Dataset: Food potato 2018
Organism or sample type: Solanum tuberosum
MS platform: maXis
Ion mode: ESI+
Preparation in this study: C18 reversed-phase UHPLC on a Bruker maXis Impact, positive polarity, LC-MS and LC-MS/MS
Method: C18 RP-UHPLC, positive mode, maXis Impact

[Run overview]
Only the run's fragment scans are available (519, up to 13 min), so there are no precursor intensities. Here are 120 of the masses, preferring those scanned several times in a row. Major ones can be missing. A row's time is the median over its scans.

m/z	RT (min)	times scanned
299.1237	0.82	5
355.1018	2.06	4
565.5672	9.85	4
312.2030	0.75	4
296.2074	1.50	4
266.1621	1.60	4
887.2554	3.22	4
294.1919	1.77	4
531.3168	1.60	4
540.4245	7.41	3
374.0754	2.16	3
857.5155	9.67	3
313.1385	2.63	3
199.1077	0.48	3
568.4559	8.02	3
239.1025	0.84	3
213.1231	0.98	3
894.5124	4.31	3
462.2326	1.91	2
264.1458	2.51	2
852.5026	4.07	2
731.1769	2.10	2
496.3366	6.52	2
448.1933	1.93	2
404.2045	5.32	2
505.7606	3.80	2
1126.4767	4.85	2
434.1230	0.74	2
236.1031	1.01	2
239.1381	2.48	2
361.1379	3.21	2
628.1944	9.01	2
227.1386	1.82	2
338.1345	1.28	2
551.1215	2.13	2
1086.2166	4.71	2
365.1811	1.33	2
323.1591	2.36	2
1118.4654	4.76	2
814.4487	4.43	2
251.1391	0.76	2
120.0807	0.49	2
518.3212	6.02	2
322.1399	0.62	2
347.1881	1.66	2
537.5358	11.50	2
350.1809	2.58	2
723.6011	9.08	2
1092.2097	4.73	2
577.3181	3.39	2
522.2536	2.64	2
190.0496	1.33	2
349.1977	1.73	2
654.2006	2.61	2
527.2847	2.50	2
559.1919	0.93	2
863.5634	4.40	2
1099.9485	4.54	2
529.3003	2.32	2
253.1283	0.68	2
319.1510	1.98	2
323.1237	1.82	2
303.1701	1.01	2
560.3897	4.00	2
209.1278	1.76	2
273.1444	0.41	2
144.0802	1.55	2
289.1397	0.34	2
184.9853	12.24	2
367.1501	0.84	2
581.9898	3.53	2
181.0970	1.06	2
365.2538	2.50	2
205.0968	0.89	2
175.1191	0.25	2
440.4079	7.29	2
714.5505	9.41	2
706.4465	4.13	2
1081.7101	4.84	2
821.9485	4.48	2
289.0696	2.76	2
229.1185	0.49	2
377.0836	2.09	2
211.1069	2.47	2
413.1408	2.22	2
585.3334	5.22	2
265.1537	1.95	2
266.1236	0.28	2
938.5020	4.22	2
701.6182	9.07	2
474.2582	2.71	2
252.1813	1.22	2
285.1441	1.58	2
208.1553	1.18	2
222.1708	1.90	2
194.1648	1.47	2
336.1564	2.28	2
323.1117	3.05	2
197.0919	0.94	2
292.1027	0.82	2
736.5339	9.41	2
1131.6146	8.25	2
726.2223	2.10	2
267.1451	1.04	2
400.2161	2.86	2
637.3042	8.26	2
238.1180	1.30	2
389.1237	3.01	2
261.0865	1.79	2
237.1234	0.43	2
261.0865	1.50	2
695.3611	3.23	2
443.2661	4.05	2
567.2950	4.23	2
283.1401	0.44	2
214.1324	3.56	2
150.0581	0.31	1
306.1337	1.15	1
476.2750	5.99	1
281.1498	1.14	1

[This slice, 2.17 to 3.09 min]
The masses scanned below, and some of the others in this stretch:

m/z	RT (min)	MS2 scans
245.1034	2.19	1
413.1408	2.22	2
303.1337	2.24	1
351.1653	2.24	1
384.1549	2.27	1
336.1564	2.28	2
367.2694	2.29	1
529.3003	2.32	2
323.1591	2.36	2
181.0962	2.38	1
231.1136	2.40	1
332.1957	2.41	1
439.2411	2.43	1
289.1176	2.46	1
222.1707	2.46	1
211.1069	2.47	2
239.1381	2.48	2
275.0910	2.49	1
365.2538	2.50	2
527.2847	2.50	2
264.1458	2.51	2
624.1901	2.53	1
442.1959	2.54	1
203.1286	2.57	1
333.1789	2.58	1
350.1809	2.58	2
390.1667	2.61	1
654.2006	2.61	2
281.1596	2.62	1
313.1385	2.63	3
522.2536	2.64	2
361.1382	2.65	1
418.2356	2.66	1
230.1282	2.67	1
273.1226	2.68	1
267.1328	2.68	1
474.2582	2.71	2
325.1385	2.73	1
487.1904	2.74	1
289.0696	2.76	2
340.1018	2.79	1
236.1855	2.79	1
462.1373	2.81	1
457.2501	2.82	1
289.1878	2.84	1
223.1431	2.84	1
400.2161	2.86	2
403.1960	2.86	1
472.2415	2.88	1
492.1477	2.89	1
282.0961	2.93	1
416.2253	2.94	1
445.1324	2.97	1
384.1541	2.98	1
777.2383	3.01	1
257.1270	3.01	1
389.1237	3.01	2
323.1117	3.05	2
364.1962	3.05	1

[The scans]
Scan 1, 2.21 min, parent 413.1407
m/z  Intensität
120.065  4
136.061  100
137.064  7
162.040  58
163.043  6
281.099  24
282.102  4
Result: Level 2: N6-Threonylcarbamoyladenosine | C15H20N6O8 | [M+H]+ | CC(O)C(NC(=O)Nc1ncnc2c1ncn2C1OC(CO)C(O)C1O)C(=O)O. Belongs to Purine nucleosides.
Assigned peaks: 120.065 = C4H10NO3+ (*NC(C(=O)O)C(C)O); 281.099 = C10H13N6O4+ (*n1cnc2c(NC(=O)NC(C(=O)O)C(C)O)ncnc21)

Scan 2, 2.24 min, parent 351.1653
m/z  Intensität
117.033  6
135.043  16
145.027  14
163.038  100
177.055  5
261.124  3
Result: Ion formula probably C16H23N4O5+.
Assigned peaks: 117.033 = C8H5O+; 135.043 = C8H7O2+; 145.027 = C9H5O2+; 163.038 = C9H7O3+; 177.055 = C10H9O3+

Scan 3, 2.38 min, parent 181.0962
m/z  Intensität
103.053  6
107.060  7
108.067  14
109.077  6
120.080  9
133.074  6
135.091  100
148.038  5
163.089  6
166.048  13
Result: Ion formula C9H13N2O2+; adduct and structure open.
Assigned peaks: 103.053 = C8H7+; 107.060 = C6H7N2+; 120.080 = C8H10N+; 135.091 = C8H11N2+

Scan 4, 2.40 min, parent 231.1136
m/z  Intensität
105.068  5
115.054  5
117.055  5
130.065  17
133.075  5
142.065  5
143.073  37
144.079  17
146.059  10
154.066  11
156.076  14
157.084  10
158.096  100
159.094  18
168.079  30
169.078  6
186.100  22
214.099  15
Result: [M+H]+ of C13H14N2O2. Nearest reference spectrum Tetrahydroharman-3-carboxylic acid, CC1NC(C(=O)O)Cc2c1[nH]c1ccccc21; the fit is partial, so an isomer is as likely.
Assigned peaks: 130.065 = C9H8N+; 142.065 = C10H8N+; 146.059 = C9H8NO+; 154.066 = C11H8N+; 158.096 = C11H12N+; 168.079 = C12H10N+

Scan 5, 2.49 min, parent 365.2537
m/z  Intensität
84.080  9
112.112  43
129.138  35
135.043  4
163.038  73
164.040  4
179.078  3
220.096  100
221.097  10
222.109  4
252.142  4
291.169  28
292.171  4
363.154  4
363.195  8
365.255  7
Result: Ion C19H33N4O3+, likely [M+H]+ of C19H32N4O3; structure open.
Chance of each structure for C19H32N4O3 [M+H]+: 21% COC(=O)c1ccc(C(=O)NCCCNCCCCNCCCN)cc1; 15% NCCCNCCCCNCCCNC(=O)C=Cc1ccc(O)c(O)c1 (in silico); 64% not listed
Assigned peaks: 84.080 = C5H10N+; 112.112 = C7H14N+; 129.138 = C7H17N2+; 163.038 = C9H7O3+; 220.096 = C12H14NO3+; 291.169 = C16H23N2O3+; 365.255 = C19H33N4O3+ (precursor)

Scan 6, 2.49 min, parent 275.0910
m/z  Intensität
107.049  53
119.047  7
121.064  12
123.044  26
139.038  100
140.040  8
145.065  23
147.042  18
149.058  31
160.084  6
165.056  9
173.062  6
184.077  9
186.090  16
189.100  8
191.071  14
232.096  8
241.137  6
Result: [M+H]+ of C15H14O5. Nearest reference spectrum Afzelechin, Oc1ccc(C2Oc3cc(O)cc(O)c3CC2O)cc1; the fit is partial, so an isomer is as likely.
Assigned peaks: 107.049 = C7H7O+; 121.064 = C8H9O+; 123.044 = C7H7O2+; 139.038 = C7H7O3+; 145.065 = C10H9O+; 147.042 = C9H7O2+; 149.058 = C9H9O2+

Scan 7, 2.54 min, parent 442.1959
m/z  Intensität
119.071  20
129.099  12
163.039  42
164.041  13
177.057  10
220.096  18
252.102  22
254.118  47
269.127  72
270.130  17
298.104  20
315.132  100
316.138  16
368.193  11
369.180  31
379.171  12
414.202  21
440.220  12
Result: Ion C23H28N3O6+, likely [M+H]+ of C23H27N3O6; structure open. Class: Carboxylic acids and derivatives.
Chance of each structure for C23H27N3O6 [M+H]+: 17% CC(C)C1NC(=O)C(N)Cc2ccc(O)c(c2)Oc2ccc(cc2)CC(C(=O)O)NC1=O (in silico); 83% not listed
Assigned peaks: 119.071 = C5H11O3+; 163.039 = C9H7O3+; 220.096 = C12H14NO3+; 252.102 = C16H14NO2+; 254.118 = C16H16NO2+; 269.127 = C16H17N2O2+; 315.132 = C17H19N2O4+; 369.180 = C21H25N2O4+; 414.202 = C22H28N3O5+

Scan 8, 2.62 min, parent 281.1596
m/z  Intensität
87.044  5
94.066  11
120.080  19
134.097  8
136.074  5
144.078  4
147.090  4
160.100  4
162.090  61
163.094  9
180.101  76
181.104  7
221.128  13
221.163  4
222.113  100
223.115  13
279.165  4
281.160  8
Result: Formula C13H20N4O3 ([M+H]+), rings plus double bonds: 6. No structure assigned.
Assigned peaks: 87.044 = C4H7O2+; 94.066 = C6H8N+; 120.080 = C8H10N+; 134.097 = C9H12N+; 136.074 = C8H10NO+; 162.090 = C10H12NO+; 180.101 = C10H14NO2+; 221.128 = C12H17N2O2+; 222.113 = C12H16NO3+; 281.160 = C13H21N4O3+ (precursor)

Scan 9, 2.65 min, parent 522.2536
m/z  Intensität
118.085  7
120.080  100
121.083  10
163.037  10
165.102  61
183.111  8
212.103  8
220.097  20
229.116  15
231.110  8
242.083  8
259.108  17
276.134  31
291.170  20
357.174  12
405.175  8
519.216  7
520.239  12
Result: Ion C24H36N5O8+, likely [M+H]+ of C24H35N5O8; structure open.
Chance of each structure for C24H35N5O8 [M+H]+: 21% CC(C)C(NC(=O)C(CCC(=O)O)NC(=O)C(CCC(N)=O)NC(=O)C(N)Cc1ccccc1)C(=O)O (in silico); 79% not listed
Assigned peaks: 118.085 = C5H12NO2+; 120.080 = C8H10N+; 165.102 = C9H13N2O+; 183.111 = C9H15N2O2+; 212.103 = C9H14N3O3+; 220.097 = C12H14NO3+; 229.116 = C10H17N2O4+; 259.108 = C14H15N2O3+; 276.134 = C14H18N3O3+; 291.170 = C16H23N2O3+; 357.174 = C15H25N4O6+; 405.175 = C19H25N4O6+

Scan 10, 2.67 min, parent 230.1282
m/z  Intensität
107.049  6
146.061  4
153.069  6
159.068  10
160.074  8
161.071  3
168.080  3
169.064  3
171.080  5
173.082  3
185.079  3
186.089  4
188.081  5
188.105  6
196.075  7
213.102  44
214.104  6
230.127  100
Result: Ion C13H16N3O+, likely [M+H]+ of C13H15N3O; structure open.
Assigned peaks: 107.049 = C7H7O+; 153.069 = C12H9+; 160.074 = C10H10NO+; 168.080 = C12H10N+; 169.064 = C12H9O+; 171.080 = C12H11O+; 188.081 = C10H10N3O+; 188.105 = C12H14NO+; 213.102 = C13H13N2O+; 230.127 = C13H16N3O+ (precursor)

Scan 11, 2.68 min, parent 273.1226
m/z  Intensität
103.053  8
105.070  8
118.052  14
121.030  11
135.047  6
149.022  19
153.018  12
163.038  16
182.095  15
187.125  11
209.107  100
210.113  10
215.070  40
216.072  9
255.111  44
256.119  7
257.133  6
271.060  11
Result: Ion C15H17N2O3+, likely [M+H]+ of C15H16N2O3; structure open.
Assigned peaks: 103.053 = C8H7+; 105.070 = C8H9+; 149.022 = C8H5O3+; 163.038 = C9H7O3+; 182.095 = C13H12N+; 209.107 = C14H13N2+; 215.070 = C13H11O3+; 255.111 = C15H15N2O2+

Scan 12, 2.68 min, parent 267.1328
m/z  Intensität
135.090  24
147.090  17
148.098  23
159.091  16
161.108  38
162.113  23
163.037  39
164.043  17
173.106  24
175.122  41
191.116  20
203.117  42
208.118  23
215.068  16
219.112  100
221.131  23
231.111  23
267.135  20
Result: Ion C13H19N2O4+, likely [M+H]+ of C13H18N2O4; structure open. Class: Diazines.
Assigned peaks: 135.090 = C8H11N2+; 147.090 = C9H11N2+; 159.091 = C10H11N2+; 163.037 = C9H7O3+; 173.106 = C11H13N2+; 175.122 = C11H15N2+; 191.116 = C11H15N2O+; 203.117 = C12H15N2O+; 219.112 = C12H15N2O2+; 231.111 = C13H15N2O2+; 267.135 = C13H19N2O4+ (precursor)

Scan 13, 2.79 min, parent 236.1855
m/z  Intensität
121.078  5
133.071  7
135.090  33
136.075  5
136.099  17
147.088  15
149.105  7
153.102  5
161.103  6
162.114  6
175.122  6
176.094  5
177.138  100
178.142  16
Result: Ion C12H22N5+, likely [M+H]+ of C12H21N5; structure open.
Assigned peaks: 135.090 = C8H11N2+; 175.122 = C11H15N2+; 177.138 = C11H17N2+

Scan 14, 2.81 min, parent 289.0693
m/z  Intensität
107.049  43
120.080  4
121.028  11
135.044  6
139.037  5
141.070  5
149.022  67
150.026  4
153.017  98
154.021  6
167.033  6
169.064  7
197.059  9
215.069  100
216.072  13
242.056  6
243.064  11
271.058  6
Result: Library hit: Dihydrokaempferol; C15H12O6; [M+H]+; O=C1c2c(O)cc(O)cc2OC(c2ccc(O)cc2)C1O. Regioisomers cannot be ruled out by MS2. Class: Phenylpropanoids and polyketides / Flavonoids.
Assigned peaks: 107.049 = C7H7O+; 121.028 = C7H5O2+; 135.044 = C8H7O2+; 139.037 = C7H7O3+; 149.022 = C8H5O3+; 153.017 = C7H5O4+; 167.033 = C8H7O4+; 169.064 = C12H9O+; 197.059 = C13H9O2+; 215.069 = C13H11O3+; 243.064 = C14H11O4+; 271.058 = C15H11O5+

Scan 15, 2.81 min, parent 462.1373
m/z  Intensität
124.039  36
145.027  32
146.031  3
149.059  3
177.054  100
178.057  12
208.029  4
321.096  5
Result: Ion C22H24NO10+, likely [M+H]+ of C22H23NO10; structure open. Class: Cinnamic acids and derivatives.
Chance of each structure for C22H23NO10 [M+H]+: 10% COc1cc(C=CC(=O)OCC2OC(OC(=O)c3cccnc3)C(O)C(O)C2O)ccc1O (in silico); 6% COc1cc(C=CC(=O)OCC2OC([n+]3cccc(C(=O)[O-])c3)C(O)C(O)C2O)ccc1O (in silico); 84% not listed
Assigned peaks: 124.039 = C6H6NO2+; 145.027 = C9H5O2+; 177.054 = C10H9O3+; 321.096 = C16H17O7+

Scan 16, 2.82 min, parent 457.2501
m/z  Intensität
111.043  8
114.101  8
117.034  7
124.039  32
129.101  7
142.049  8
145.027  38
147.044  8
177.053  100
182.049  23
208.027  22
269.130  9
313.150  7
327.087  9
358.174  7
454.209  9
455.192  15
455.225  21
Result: Fragments with one fitting formula: 142.049 C6H8NO3+, 114.101 C5H12N3+. No formula scored well. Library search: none.

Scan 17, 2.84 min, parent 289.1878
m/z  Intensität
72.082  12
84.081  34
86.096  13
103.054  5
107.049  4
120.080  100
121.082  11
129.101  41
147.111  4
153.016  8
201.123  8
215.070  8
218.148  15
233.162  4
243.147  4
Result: Fragments with one fitting formula: 86.096 C5H12N+, 84.081 C5H10N+, 72.082 C4H10N+. Tentative formulas, best first: C17H25N2O2+ 0.12. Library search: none.

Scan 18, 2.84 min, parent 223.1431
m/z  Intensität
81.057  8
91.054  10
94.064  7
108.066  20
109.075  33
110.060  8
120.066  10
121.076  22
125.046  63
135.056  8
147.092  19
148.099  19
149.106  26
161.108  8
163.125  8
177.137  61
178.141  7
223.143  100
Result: Ion formula C12H19N2O2+; adduct and structure open. Class: Carboxylic acids and derivatives.
Assigned peaks: 91.054 = C7H7+; 94.064 = C6H8N+; 109.075 = C6H9N2+; 110.060 = C6H8NO+; 121.076 = C7H9N2+; 135.056 = C7H7N2O+; 147.092 = C9H11N2+; 149.106 = C9H13N2+; 161.108 = C10H13N2+; 177.137 = C11H17N2+; 223.143 = C12H19N2O2+ (precursor)

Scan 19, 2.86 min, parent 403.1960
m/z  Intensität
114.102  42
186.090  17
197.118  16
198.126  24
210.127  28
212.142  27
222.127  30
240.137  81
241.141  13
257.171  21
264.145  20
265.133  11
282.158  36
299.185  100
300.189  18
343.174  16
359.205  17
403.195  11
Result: Losses from the precursor: CO2 to 359.205, C2H4O2 to 343.174. Tentative formulas, best first: C20H27N4O5+ 0.25. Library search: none.

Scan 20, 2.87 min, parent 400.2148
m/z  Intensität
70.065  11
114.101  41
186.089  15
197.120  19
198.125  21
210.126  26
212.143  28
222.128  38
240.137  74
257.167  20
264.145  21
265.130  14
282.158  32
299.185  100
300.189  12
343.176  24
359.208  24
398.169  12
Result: Ion formula C16H34NO10+; adduct and structure open. This scan alone may not settle the call.

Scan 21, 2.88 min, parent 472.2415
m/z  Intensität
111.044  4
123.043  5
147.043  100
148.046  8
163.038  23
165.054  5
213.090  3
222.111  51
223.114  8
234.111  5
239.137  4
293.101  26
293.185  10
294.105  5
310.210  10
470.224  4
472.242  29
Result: [M+H]+ of C25H33N3O6; best candidate, uncertain: O=C(C=Cc1ccc(O)c(O)c1)NCCCCNCCCNC(=O)CCc1ccc(O)c(O)c1.
Chance of each structure for C25H33N3O6 [M+H]+: 55% O=C(C=Cc1ccc(O)c(O)c1)NCCCCNCCCNC(=O)CCc1ccc(O)c(O)c1; 45% not listed
Assigned peaks: 123.043 = C7H7O2+; 147.043 = C9H7O2+; 163.038 = C9H7O3+; 165.054 = C9H9O3+; 222.111 = C12H16NO3+; 234.111 = C13H16NO3+; 293.101 = C15H17O6+; 293.185 = C16H25N2O3+; 310.210 = C16H28N3O3+; 472.242 = C25H34N3O6+ (precursor)

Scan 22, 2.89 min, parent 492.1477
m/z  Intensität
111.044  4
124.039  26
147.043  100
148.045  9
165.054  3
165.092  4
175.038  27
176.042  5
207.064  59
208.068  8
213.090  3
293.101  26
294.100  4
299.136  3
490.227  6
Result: Ion C23H26NO11+, likely [M+H]+ of C23H25NO11; structure open. Class: Cinnamic acids and derivatives. This scan alone may not settle the call.
Chance of each structure for C23H25NO11 [M+H]+: 19% COc1cc(C=CC(=O)OCC2OC(OC(=O)c3cccnc3)C(O)C(O)C2O)cc(OC)c1O (in silico); 81% not listed
Assigned peaks: 124.039 = C6H6NO2+; 147.043 = C9H7O2+; 175.038 = C10H7O3+; 207.064 = C11H11O4+; 293.101 = C15H17O6+

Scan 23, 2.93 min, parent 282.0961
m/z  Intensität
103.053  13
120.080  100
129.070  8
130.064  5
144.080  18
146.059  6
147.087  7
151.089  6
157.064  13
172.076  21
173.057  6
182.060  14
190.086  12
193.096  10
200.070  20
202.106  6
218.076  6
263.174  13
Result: Ion C13H16NO6+, likely [M+H]+ of C13H15NO6; structure open. Class: Carboxylic acids and derivatives.
Chance of each structure for C13H15NO6 [M+H]+: 13% O=C(O)CC(O)C(=O)NC(Cc1ccccc1)C(=O)O (in silico); 7% O=C(CC(O)C(=O)O)NC(Cc1ccccc1)C(=O)O (in silico); 80% not listed
Assigned peaks: 103.053 = C8H7+; 120.080 = C8H10N+; 129.070 = C10H9+; 130.064 = C9H8N+; 144.080 = C10H10N+; 146.059 = C9H8NO+; 157.064 = C11H9O+; 172.076 = C11H10NO+; 182.060 = C12H8NO+; 190.086 = C11H12NO2+; 200.070 = C12H10NO2+

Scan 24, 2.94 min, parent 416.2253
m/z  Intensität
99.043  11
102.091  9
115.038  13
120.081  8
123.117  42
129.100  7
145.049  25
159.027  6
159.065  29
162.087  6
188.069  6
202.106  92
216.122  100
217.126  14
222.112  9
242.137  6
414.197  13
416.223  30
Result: Ion C20H34NO8+, likely [M+H]+ of C20H33NO8; structure open.
Chance of each structure for C20H33NO8 [M+H]+: 17% COC(=O)CCC(=O)OCCN1C(C)(C)CC(OC(=O)CCC(=O)O)CC1(C)C (in silico); 83% not listed
Assigned peaks: 99.043 = C5H7O2+; 102.091 = C5H12NO+; 115.038 = C5H7O3+; 120.081 = C8H10N+; 123.117 = C9H15+; 145.049 = C6H9O4+; 159.065 = C7H11O4+; 188.069 = C11H10NO2+; 202.106 = C9H16NO4+; 216.122 = C10H18NO4+; 222.112 = C12H16NO3+; 242.137 = C12H20NO4+; 416.223 = C20H34NO8+ (precursor)

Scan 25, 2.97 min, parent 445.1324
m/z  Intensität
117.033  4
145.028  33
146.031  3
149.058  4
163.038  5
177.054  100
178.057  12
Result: Ion C19H25O12+, likely [M+H]+ of C19H24O12; structure open. Class: Organooxygen compounds.
Assigned peaks: 145.028 = C9H5O2+; 163.038 = C9H7O3+; 177.054 = C10H9O3+

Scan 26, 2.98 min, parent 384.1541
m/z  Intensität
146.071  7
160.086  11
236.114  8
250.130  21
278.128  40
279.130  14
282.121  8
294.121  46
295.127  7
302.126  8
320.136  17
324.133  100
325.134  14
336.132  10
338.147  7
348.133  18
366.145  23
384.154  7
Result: Ion formula probably C20H22N3O5+.
Assigned peaks: 146.071 = C8H8N3+; 160.086 = C9H10N3+; 278.128 = C17H16N3O+; 282.121 = C16H16N3O2+; 294.121 = C17H16N3O2+; 295.127 = C14H19N2O5+; 302.126 = C19H16N3O+; 324.133 = C18H18N3O3+; 336.132 = C19H18N3O3+; 338.147 = C19H20N3O3+; 348.133 = C20H18N3O3+; 366.145 = C20H20N3O4+; 384.154 = C20H22N3O5+ (precursor)

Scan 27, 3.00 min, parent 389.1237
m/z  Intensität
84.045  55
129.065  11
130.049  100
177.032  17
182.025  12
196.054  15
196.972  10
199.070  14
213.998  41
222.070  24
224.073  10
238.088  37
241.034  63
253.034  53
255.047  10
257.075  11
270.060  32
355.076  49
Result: Fragments with one fitting formula: 84.045 C4H6NO+. No formula scored well. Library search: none.

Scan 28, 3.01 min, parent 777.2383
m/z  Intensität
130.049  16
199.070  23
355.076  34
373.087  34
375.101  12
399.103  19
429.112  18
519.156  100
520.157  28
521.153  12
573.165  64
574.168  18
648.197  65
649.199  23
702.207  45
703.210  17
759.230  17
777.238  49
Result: Losses from the precursor: H2O to 759.230, C2H5NO2 to 702.207, C5H7NO3 to 648.197. No formula scored well. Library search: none.

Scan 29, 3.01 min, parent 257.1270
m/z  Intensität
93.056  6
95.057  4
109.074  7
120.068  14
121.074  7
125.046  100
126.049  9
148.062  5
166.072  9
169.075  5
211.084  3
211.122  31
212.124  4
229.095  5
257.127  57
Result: Ion formula C15H17N2O2+; adduct and structure open. Class: Carboxylic acids and derivatives.
Assigned peaks: 121.074 = C7H9N2+; 169.075 = C11H9N2+; 211.122 = C14H15N2+; 229.095 = C13H13N2O2+; 257.127 = C15H17N2O2+ (precursor)

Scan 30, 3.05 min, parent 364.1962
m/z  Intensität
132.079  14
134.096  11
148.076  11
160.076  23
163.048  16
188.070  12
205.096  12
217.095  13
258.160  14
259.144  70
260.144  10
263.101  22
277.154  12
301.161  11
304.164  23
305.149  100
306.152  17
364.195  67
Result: Ion C17H26N5O4+, likely [M+H]+ of C17H25N5O4; structure open.
Assigned peaks: 134.096 = C9H12N+; 148.076 = C9H10NO+; 160.076 = C10H10NO+; 188.070 = C11H10NO2+; 205.096 = C11H13N2O2+; 258.160 = C15H20N3O+; 259.144 = C15H19N2O2+; 263.101 = C13H15N2O4+; 277.154 = C15H21N2O3+; 304.164 = C16H22N3O3+; 305.149 = C16H21N2O4+; 364.195 = C17H26N5O4+ (precursor)

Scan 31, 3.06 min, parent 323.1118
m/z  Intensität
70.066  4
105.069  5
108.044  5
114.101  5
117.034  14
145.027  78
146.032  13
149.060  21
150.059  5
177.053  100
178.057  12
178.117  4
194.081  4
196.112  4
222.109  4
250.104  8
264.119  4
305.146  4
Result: Ion C16H19O7+, likely [M+H]+ of C16H18O7; structure open. This scan alone may not settle the call.
Assigned peaks: 105.069 = C8H9+; 117.034 = C8H5O+; 145.027 = C9H5O2+; 149.060 = C9H9O2+; 177.053 = C10H9O3+

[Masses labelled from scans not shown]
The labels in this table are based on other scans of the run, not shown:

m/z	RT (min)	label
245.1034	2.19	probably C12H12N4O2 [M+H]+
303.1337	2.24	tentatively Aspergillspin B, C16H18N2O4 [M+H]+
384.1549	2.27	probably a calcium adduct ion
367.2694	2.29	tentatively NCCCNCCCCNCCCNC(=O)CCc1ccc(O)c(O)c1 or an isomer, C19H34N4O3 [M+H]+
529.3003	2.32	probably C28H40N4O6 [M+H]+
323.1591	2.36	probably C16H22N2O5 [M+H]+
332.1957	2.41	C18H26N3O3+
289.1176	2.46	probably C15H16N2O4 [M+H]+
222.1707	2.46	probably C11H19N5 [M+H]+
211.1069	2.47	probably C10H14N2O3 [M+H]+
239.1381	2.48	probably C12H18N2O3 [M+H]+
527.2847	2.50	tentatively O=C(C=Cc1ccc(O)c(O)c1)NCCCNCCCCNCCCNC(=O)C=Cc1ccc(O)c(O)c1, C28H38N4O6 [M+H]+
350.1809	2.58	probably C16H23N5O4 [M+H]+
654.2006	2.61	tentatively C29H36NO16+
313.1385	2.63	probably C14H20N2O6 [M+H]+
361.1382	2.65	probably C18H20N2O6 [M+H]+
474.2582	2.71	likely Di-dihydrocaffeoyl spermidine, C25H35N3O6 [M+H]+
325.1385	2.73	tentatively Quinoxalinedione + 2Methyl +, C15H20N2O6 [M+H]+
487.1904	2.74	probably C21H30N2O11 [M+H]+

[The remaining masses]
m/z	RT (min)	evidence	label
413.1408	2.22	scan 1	putatively N6-Threonylcarbamoyladenosine, C15H20N6O8 [M+H]+
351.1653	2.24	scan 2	tentatively C16H23N4O5+
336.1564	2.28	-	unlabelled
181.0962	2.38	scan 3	C9H13N2O2+
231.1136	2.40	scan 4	tentatively Tetrahydroharman-3-carboxylic acid or an isomer, C13H14N2O2 [M+H]+
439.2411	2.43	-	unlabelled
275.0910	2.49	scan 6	tentatively Afzelechin or an isomer, C15H14O5 [M+H]+
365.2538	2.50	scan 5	probably C19H32N4O3 [M+H]+
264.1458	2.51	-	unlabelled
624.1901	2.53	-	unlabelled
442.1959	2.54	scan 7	probably C23H27N3O6 [M+H]+
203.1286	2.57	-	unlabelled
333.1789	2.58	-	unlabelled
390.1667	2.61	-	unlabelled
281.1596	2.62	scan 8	probably C13H20N4O3 [M+H]+
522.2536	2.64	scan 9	probably C24H35N5O8 [M+H]+
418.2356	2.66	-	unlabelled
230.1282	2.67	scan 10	probably C13H15N3O [M+H]+
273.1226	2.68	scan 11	probably C15H16N2O3 [M+H]+
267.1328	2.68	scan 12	probably C13H18N2O4 [M+H]+
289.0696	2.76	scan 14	putatively Dihydrokaempferol, C15H12O6 [M+H]+
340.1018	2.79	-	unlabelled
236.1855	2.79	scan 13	probably C12H21N5 [M+H]+
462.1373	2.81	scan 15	probably C22H23NO10 [M+H]+
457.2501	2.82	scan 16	unlabelled
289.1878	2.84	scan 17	unlabelled
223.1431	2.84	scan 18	C12H19N2O2+
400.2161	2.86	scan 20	probably C16H34NO10+
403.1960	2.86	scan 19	unlabelled
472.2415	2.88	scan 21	tentatively O=C(C=Cc1ccc(O)c(O)c1)NCCCCNCCCNC(=O)CCc1ccc(O)c(O)c1, C25H33N3O6 [M+H]+
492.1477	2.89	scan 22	probably C23H25NO11 [M+H]+
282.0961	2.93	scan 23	probably C13H15NO6 [M+H]+
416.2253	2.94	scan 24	probably C20H33NO8 [M+H]+
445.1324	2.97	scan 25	probably C19H24O12 [M+H]+
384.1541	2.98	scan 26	tentatively C20H22N3O5+
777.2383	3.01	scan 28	unlabelled
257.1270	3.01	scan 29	C15H17N2O2+
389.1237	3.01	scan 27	unlabelled
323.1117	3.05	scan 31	probably C16H18O7 [M+H]+
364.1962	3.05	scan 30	probably C17H25N5O4 [M+H]+